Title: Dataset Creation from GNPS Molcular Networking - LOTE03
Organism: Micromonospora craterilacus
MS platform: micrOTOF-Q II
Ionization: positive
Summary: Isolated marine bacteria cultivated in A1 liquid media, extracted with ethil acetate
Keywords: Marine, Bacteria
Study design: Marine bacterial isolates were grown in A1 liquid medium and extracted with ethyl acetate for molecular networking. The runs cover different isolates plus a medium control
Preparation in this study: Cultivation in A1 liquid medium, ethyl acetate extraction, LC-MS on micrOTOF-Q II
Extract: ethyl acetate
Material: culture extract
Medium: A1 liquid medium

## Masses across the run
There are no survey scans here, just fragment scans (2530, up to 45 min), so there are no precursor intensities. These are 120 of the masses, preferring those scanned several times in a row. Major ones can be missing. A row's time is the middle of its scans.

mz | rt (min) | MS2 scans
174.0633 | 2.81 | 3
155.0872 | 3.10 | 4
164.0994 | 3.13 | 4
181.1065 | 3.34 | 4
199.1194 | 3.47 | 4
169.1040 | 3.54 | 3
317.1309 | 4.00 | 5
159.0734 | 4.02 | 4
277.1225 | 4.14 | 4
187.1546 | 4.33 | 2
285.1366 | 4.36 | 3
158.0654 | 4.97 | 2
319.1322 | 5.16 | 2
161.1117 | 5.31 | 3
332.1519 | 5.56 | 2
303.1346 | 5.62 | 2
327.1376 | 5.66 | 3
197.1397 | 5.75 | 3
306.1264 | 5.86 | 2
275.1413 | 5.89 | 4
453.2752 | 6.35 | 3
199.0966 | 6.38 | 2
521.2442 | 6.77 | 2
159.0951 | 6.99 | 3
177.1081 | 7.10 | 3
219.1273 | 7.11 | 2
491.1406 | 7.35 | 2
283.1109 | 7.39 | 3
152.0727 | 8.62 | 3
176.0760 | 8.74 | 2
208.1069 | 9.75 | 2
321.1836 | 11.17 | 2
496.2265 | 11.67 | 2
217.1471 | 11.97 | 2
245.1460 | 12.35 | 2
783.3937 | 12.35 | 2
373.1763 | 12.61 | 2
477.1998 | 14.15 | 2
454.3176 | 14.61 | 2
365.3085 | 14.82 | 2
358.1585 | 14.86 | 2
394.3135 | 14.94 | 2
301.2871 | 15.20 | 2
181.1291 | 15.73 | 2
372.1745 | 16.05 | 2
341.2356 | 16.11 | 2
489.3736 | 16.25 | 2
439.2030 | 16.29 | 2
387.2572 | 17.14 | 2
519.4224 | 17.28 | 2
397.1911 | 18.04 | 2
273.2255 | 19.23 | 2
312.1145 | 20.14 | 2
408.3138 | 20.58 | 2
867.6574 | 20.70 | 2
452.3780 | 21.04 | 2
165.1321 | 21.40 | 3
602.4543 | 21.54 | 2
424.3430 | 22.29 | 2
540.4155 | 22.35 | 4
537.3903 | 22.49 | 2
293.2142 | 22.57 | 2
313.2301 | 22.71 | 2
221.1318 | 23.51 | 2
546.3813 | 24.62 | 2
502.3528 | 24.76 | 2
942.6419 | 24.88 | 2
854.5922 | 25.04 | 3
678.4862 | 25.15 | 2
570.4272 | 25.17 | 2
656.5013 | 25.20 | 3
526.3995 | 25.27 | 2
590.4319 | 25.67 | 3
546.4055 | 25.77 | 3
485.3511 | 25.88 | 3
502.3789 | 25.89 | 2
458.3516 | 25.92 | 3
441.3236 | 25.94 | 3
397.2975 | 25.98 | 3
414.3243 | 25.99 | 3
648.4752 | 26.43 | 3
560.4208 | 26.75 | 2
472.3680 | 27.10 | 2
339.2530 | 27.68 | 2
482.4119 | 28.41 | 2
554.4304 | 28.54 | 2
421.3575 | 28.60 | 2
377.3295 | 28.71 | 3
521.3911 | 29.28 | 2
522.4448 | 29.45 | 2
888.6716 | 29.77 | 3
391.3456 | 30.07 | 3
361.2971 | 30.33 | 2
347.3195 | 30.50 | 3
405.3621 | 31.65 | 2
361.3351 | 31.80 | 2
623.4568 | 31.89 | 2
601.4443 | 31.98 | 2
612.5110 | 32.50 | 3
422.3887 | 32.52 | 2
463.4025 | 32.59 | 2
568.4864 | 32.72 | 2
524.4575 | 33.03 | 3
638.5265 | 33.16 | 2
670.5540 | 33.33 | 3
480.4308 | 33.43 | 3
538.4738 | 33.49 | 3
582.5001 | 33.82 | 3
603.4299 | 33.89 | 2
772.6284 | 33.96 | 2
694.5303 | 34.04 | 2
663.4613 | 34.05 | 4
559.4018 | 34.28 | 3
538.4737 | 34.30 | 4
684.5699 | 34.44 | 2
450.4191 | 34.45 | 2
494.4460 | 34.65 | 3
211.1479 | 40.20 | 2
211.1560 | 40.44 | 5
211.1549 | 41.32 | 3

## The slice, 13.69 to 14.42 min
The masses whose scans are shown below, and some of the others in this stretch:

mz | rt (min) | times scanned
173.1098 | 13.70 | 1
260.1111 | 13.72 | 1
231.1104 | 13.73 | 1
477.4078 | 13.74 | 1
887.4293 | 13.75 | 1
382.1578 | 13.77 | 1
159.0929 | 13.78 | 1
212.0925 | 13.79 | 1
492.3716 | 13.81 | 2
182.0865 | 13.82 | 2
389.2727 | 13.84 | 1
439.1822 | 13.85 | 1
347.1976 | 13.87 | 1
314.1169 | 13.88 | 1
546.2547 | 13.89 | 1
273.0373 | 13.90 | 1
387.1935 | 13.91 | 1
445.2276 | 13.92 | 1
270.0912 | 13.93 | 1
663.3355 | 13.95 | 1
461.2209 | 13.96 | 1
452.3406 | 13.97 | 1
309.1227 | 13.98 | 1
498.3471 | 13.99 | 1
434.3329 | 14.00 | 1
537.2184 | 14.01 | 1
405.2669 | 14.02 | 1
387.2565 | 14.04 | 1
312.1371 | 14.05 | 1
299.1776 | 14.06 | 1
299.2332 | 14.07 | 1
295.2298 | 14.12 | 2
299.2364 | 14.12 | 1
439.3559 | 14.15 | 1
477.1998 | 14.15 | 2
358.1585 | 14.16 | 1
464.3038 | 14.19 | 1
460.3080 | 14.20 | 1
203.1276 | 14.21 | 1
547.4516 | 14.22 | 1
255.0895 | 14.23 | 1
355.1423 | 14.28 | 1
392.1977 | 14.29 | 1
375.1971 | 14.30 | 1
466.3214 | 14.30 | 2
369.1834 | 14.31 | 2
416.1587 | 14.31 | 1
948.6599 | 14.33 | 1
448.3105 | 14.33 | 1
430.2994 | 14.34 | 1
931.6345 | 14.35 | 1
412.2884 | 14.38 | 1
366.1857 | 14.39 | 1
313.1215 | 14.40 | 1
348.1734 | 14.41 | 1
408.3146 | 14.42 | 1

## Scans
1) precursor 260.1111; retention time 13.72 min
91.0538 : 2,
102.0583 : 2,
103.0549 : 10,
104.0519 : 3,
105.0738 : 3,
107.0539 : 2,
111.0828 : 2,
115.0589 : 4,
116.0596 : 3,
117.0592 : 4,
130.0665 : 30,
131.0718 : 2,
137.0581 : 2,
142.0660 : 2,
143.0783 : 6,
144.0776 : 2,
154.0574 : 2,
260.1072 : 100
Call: Ranked ion formulas (unconfirmed): C15H18NOS+ 0.73. If right, neutral C15H17NOS, [M+H]+. If C15H18NOS+: fragments: 142.0660 C10H8N+, 130.0665 C9H8N+, 115.0589 C6H11S+, 107.0539 C4H11OS+, 105.0738 C5H13S+, 104.0519 C4H10NS+, 103.0549 C8H7+, 91.0538 C7H7+.

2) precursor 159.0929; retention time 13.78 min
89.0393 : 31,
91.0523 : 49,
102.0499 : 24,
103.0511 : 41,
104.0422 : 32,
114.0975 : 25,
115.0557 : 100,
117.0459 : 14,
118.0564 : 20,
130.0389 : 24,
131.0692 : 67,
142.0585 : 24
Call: Likely formula C10H10N2 ([M+H]+, ion C10H11N2+). Some main peaks are unassigned, so the spectrum may be mixed.

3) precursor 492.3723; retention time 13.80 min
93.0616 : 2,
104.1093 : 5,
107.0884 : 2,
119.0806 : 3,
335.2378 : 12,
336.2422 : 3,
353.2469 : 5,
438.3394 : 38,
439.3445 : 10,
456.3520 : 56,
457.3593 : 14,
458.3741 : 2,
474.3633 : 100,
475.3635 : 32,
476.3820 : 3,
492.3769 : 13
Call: Likely formula C29H49NO5 ([M+H]+, ion C29H50NO5+).
Fragment ions:
474.3633 C29H48NO4+
456.3520 C29H46NO3+
438.3394 C29H44NO2+

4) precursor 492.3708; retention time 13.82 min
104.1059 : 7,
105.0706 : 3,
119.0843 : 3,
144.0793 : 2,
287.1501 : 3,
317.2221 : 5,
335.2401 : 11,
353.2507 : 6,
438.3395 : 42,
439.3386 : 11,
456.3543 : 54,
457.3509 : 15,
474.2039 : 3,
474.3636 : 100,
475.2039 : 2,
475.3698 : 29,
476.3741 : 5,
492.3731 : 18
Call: Likely formula C29H49NO5 ([M+H]+, ion C29H50NO5+). Class: Steroids and steroid derivatives.
Fragment ions:
492.3731 C29H50NO5+ precursor
474.3636 C29H48NO4+
439.3386 C26H47O5+
438.3395 C29H44NO2+
104.1059 C5H14NO+

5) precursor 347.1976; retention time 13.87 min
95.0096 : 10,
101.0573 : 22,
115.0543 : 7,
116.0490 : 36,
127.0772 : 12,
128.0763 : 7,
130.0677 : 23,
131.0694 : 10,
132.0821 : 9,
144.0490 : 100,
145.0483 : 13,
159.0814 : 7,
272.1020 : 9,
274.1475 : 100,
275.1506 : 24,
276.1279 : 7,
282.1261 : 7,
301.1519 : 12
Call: Precursor loses C2H6O to 301.1519. Low-mass fragments fit 127.0772 C7H11O2+.

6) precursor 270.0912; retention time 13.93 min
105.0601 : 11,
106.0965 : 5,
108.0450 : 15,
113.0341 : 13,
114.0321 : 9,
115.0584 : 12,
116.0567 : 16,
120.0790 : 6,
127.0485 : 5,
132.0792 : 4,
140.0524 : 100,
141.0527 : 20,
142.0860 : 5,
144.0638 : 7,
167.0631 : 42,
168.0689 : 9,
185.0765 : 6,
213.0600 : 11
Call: Ranked ion formulas (unconfirmed): C11H16N3O3S+ 0.49.

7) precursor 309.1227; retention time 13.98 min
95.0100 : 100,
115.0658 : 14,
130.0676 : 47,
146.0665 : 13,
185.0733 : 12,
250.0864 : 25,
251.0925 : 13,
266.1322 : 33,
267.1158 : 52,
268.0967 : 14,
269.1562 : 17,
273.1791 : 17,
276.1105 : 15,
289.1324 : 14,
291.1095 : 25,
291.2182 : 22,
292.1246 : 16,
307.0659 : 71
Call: Precursor loses H2O to 291.1095.

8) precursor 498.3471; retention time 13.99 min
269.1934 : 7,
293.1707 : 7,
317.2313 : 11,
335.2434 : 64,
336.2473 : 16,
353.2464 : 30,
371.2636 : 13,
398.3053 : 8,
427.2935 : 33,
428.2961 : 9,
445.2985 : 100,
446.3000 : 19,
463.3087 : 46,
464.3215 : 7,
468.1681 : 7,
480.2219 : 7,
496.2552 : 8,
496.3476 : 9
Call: Ion formula probably C27H48NO7+. This scan alone may not settle the call.
Fragment ions:
463.3087 C27H43O6+
445.2985 C27H41O5+
398.3053 C26H40NO2+
353.2464 C24H33O2+
335.2434 C17H35O6+
317.2313 C17H33O5+
269.1934 C19H25O+

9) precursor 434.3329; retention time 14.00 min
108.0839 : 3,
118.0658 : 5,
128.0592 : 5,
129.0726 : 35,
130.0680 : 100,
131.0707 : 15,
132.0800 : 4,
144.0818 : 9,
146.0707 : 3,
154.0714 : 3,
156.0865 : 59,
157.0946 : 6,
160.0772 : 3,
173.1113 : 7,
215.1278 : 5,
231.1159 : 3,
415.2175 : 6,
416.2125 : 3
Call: Ion formula probably C26H44NO4+. Another ion of the same compound would help confirm this. Some main peaks are unassigned, so the spectrum may be mixed.

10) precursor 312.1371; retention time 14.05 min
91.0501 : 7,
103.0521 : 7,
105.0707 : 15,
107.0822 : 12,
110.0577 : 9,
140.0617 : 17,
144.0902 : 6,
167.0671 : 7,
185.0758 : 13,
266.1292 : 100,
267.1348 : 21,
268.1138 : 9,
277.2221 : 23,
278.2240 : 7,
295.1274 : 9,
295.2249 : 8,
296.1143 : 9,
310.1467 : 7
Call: Ranked ion formulas (unconfirmed): C17H18N3O3+ 0.61. If right, neutral C17H17N3O3, [M+H]+. If C17H18N3O3+: assigned ions: 266.1292 C16H16N3O+, 107.0822 C3H11N2O2+, 105.0707 C8H9+, 103.0521 C3H7N2O2+, 91.0501 C2H7N2O2+. Precursor loses CH2O2 to 266.1292.

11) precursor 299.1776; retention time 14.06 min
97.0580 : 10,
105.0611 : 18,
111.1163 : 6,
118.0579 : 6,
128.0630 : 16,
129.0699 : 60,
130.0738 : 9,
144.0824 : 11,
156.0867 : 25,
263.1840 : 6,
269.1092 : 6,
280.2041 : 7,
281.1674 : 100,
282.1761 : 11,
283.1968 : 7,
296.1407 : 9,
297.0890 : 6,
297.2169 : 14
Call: Ranked ion formulas (unconfirmed): C18H23N2O2+ 0.79. If right, neutral C18H22N2O2, [M+H]+. If C18H23N2O2+: assigned product ions: 281.1674 C18H21N2O+, 144.0824 C10H10N+, 129.0699 C10H9+, 111.1163 C8H15+. Precursor loses H2O to 281.1674.

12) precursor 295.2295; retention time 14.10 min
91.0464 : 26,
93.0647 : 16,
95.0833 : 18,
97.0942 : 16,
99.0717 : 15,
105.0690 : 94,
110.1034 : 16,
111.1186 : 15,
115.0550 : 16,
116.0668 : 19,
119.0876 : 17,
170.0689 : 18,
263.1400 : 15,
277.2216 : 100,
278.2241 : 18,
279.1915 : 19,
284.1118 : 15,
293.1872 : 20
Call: Ion formula probably C18H31O3+. This scan alone may not settle the call. Some main peaks are unassigned, so the spectrum may be mixed.

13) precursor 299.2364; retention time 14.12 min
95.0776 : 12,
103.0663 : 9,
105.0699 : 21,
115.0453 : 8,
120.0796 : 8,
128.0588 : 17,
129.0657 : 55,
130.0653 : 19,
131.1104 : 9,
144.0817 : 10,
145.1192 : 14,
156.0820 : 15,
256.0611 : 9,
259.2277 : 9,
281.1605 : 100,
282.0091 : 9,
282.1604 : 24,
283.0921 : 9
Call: No annotation.

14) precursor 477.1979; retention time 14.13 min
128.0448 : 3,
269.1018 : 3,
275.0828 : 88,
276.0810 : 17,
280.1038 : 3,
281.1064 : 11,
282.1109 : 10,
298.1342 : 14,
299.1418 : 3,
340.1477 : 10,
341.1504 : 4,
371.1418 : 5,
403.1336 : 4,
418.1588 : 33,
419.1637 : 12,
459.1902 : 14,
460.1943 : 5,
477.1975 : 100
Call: Ranked ion formulas (unconfirmed): C26H29N4O3S+ 0.20.

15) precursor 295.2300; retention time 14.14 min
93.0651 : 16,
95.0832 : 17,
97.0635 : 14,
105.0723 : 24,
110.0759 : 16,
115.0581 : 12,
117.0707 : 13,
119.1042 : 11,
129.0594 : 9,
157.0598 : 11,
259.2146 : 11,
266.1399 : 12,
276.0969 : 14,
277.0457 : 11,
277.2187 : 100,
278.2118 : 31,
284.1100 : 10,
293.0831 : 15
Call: Ion formula probably C18H31O3+. This scan alone may not settle the call. Some main peaks are unassigned, so the spectrum may be mixed.

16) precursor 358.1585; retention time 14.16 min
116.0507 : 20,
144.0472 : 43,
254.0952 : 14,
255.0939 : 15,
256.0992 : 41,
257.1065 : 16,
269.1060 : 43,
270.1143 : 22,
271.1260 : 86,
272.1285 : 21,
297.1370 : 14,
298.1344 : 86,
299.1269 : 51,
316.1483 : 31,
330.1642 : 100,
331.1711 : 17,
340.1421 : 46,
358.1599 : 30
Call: Precursor loses CO to 330.1642, C2H2O to 316.1483, C2H4O2 to 298.1344.

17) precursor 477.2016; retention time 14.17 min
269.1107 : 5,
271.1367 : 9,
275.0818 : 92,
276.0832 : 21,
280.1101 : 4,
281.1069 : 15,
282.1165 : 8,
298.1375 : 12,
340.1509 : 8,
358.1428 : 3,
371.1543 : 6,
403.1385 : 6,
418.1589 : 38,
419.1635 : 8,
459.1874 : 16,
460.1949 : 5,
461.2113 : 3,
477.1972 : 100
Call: Ranked ion formulas (unconfirmed): C22H29N4O8+ 0.13; C25H30N2NaO6+ 0.09. Precursor loses H2O to 459.1874.

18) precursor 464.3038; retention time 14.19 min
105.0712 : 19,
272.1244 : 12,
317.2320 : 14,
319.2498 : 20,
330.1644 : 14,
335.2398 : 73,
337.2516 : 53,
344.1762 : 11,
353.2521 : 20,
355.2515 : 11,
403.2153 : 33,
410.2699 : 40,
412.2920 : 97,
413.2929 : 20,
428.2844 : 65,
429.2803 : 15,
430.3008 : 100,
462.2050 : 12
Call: Ion formula probably C26H42NO6+. Class: Steroids and steroid derivatives.
Structure candidates for C26H41NO6 [M+H]+, most likely first:
7-oxo-glycodeoxycholate, CC(CCC(=O)NCC(=O)O)C1CCC2C3C(=O)CC4CC(O)CCC4(C)C3CC(O)C12C (0.38)
none of these (0.62)
Fragment ions:
428.2844 C26H38NO4+
410.2699 C26H36NO3+
353.2521 C24H33O2+
337.2516 C24H33O+
319.2498 C17H35O5+
317.2320 C17H33O5+
105.0712 C8H9+

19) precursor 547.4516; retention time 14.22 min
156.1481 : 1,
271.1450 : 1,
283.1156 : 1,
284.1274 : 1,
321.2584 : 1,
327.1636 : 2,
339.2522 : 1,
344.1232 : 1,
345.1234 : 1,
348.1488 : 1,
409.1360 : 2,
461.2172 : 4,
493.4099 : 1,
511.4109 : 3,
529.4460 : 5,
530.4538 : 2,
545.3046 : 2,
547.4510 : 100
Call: Low-mass fragments fit 156.1481 C8H18N3+.

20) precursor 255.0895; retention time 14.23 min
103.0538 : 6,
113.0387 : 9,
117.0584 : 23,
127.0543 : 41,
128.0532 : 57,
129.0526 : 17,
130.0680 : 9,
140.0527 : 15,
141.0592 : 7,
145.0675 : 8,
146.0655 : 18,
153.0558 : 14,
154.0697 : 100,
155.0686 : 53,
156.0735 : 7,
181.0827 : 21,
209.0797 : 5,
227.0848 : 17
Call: Likely calcium adduct ion: CaC9H17N3O3+.

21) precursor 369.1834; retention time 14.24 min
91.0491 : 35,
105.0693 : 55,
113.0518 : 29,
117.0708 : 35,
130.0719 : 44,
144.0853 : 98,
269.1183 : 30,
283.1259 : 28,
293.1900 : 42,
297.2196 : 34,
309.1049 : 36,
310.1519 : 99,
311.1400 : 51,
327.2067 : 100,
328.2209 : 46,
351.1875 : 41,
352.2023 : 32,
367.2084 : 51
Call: Ion formula probably C21H25N2O4+. This scan alone may not settle the call. Some main peaks are unassigned, so the spectrum may be mixed.

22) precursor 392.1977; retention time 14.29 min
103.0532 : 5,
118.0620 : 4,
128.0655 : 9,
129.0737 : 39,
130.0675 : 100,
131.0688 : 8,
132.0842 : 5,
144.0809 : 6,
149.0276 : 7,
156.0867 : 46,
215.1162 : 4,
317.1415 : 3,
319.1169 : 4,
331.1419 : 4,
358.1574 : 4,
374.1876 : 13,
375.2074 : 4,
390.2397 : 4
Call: Precursor loses H2O to 374.1876.

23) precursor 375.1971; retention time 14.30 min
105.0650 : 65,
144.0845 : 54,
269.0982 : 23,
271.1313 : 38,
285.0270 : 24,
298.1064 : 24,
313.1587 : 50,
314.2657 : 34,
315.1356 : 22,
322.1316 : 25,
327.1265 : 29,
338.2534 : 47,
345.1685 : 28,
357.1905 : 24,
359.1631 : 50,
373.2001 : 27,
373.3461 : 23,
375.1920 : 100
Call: Ranked ion formulas (unconfirmed): C17H31N2O5S+ 0.10.

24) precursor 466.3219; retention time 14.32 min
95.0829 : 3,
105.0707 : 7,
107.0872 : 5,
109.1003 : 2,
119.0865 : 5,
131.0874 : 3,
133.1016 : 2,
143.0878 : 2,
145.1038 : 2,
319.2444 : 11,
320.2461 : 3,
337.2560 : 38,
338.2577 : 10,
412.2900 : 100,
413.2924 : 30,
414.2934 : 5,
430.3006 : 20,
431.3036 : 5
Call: [M+H]+ of C26H43NO6; best candidate, uncertain: glycocholic acid, CC(CCC(=O)NCC(=O)O)C1CCC2C3C(O)CC4CC(O)CCC4(C)C3CC(O)C12C. Class: Steroids and steroid derivatives.
Structure candidates for C26H43NO6 [M+H]+, most likely first:
glycocholic acid, CC(CCC(=O)NCC(=O)O)C1CCC2C3C(O)CC4CC(O)CCC4(C)C3CC(O)C12C (0.52)
CC(CCC(=O)NCC(=O)O)C1CCC2C3(O)CCC4CC(O)CCC4(C)C3CC(O)C12C (0.12)
none of these (0.36)
Fragment ions:
430.3006 C26H40NO4+
412.2900 C26H38NO3+
319.2444 C24H31+
119.0865 C9H11+
107.0872 C8H11+
105.0707 C8H9+

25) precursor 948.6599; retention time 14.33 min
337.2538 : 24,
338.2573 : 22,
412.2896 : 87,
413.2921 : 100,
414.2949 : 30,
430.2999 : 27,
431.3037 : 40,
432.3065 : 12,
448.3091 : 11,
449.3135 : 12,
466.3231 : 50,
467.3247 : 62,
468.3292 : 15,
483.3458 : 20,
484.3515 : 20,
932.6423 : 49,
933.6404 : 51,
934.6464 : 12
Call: Comes out with scan 24, and the two masses fit one molecule, C26H43NO6, as [M+H]+ there and [2M+NH4]+ here. [2M+NH4]+ of C26H43NO6; best candidate, uncertain: glycocholic acid, CC(CCC(=O)NCC(=O)O)C1CCC2C3C(O)CC4CC(O)CCC4(C)C3CC(O)C12C. Class: Steroids and steroid derivatives. Another ion of the same compound would help confirm this.
Fragment ions:
448.3091 C26H42NO5+
337.2538 C24H33O+

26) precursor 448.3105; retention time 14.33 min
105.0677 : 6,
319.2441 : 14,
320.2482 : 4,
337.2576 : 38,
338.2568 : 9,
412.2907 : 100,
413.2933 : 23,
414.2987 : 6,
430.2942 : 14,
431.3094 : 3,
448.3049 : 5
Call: Elutes with scan 24, and the two masses fit one molecule, C26H43NO6, as [M+H]+ there and [M+H-H2O]+ here. The ion is then C26H42NO5+.

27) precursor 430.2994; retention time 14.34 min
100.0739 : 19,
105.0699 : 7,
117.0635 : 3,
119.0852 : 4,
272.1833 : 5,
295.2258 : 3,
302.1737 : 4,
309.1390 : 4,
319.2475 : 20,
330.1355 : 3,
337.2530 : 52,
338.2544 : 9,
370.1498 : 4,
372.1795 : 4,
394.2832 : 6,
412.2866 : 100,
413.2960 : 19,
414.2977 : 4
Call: Appears at about the same time as scan 24, and together they fit one molecule, C26H43NO6, as [M+H]+ there and [M+H-2H2O]+ here. Tentatively glycocholic acid, CC(CCC(=O)NCC(=O)O)C1CCC2C3C(O)CC4CC(O)CCC4(C)C3CC(O)C12C or a related isomer (C26H43NO6, [M+H-2H2O]+). Class: Steroids and steroid derivatives.
Structure candidates, most likely first:
glycocholic acid, CC(CCC(=O)NCC(=O)O)C1CCC2C3C(O)CC4CC(O)CCC4(C)C3CC(O)C12C as [M+H-2H2O]+ (0.32)
CC(CCC(=O)NCC(=O)O)C1CCC2C3C(O)C=C4CC(O)CCC4(C)C3CCC12C as [M+H-H2O]+ (0.07)
glycohyocholic acid, CC(CCC(=O)NCC(=O)O)C1CCC2C3C(O)C(O)C4CC(O)CCC4(C)C3CCC12C as [M+H-2H2O]+ (0.06)
CC(CCC(=O)NCC(=O)O)C1CCC2C3CCC4CC(=O)CCC4(C)C3CC(O)C12C as [M+H-H2O]+ (in silico) (0.03)
none of these (0.52)
Fragment ions:
412.2866 C26H38NO3+
337.2530 C24H33O+
272.1833 C14H26NO4+
105.0699 C8H9+

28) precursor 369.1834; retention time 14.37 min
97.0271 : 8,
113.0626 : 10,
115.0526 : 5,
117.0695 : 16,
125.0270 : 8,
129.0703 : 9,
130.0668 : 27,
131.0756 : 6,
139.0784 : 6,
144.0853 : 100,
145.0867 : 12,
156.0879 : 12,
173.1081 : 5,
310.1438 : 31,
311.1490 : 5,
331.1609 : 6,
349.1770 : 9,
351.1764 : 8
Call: Likely formula C21H24N2O4 ([M+H]+, ion C21H25N2O4+). Some main peaks are unassigned, so the spectrum may be mixed.

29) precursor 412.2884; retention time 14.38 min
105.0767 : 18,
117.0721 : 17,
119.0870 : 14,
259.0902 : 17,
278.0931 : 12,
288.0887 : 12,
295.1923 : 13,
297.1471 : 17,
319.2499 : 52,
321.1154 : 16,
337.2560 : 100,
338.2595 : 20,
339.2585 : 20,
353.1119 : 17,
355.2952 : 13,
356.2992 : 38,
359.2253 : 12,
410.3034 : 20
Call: Ranked ion formulas (unconfirmed): C26H38NO3+ 0.27. Precursor loses C2H5NO2 to 337.2560.

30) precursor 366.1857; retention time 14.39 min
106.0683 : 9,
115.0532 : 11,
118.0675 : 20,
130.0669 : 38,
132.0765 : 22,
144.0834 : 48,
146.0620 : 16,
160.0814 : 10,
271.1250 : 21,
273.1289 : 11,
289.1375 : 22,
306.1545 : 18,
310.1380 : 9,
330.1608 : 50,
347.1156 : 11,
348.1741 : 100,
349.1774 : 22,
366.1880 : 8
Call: Ranked ion formulas (unconfirmed): C18H28N3O3S+ 0.35. Precursor loses H2O to 348.1741, 2 H2O to 330.1608.

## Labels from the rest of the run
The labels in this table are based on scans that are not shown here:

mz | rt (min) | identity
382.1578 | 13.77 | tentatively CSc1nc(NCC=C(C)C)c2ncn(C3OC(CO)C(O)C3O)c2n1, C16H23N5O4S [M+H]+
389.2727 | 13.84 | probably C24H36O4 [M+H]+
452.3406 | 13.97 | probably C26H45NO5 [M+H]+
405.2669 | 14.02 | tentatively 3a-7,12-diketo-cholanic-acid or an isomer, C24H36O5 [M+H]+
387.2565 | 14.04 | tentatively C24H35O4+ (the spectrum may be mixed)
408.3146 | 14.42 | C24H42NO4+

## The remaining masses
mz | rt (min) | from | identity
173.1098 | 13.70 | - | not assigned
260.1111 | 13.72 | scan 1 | not assigned
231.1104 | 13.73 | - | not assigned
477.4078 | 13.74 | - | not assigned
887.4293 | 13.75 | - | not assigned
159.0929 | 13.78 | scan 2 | probably C10H10N2 [M+H]+ (the spectrum may be mixed)
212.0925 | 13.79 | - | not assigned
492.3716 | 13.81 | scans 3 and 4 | probably C29H49NO5 [M+H]+
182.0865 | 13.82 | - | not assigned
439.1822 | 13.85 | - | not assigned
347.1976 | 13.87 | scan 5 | not assigned
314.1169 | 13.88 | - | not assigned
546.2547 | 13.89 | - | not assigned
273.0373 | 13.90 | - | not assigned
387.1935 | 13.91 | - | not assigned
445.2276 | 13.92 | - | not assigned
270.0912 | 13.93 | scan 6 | not assigned
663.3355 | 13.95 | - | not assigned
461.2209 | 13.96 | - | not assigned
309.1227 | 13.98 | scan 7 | not assigned
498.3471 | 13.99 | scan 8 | tentatively C27H48NO7+
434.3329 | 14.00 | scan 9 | tentatively C26H44NO4+ (the spectrum may be mixed)
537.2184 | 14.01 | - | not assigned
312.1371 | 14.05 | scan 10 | not assigned
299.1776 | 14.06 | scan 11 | not assigned
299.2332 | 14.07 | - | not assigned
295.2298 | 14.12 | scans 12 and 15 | tentatively C18H31O3+ (the spectrum may be mixed)
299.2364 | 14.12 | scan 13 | not assigned
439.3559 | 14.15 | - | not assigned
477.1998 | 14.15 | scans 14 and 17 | not assigned
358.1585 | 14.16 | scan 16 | not assigned
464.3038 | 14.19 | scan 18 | tentatively C26H42NO6+
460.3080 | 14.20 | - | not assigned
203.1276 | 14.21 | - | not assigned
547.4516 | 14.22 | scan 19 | not assigned
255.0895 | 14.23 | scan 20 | probably a calcium adduct ion
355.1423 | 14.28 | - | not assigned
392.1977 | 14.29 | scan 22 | not assigned
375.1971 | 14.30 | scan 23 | not assigned
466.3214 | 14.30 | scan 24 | tentatively glycocholic acid, C26H43NO6 [M+H]+
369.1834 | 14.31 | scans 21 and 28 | probably C21H24N2O4 [M+H]+ (the spectrum may be mixed)
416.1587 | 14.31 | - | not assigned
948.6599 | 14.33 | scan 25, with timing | probably [2M+NH4]+ of the molecule that gives 466.3214 (tentatively glycocholic acid)
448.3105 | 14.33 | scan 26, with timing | probably [M+H-H2O]+ of the molecule that gives 466.3214 (tentatively glycocholic acid)
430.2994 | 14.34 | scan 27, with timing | probably [M+H-2H2O]+ of the molecule that gives 466.3214 (tentatively glycocholic acid)
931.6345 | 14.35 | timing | probably [2M+H]+ of the molecule that gives 466.3214 (tentatively glycocholic acid)
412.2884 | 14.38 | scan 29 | not assigned
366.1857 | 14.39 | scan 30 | not assigned
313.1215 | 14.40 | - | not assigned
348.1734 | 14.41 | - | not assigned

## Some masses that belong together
- At 14.30 min, 5 masses probably come from one molecule, tentatively glycocholic acid (C26H43NO6): 466.3214 [M+H]+, 448.3105 [M+H-H2O]+, 430.2994 [M+H-2H2O]+, 931.6345 [2M+H]+ and 948.6599 [2M+NH4]+.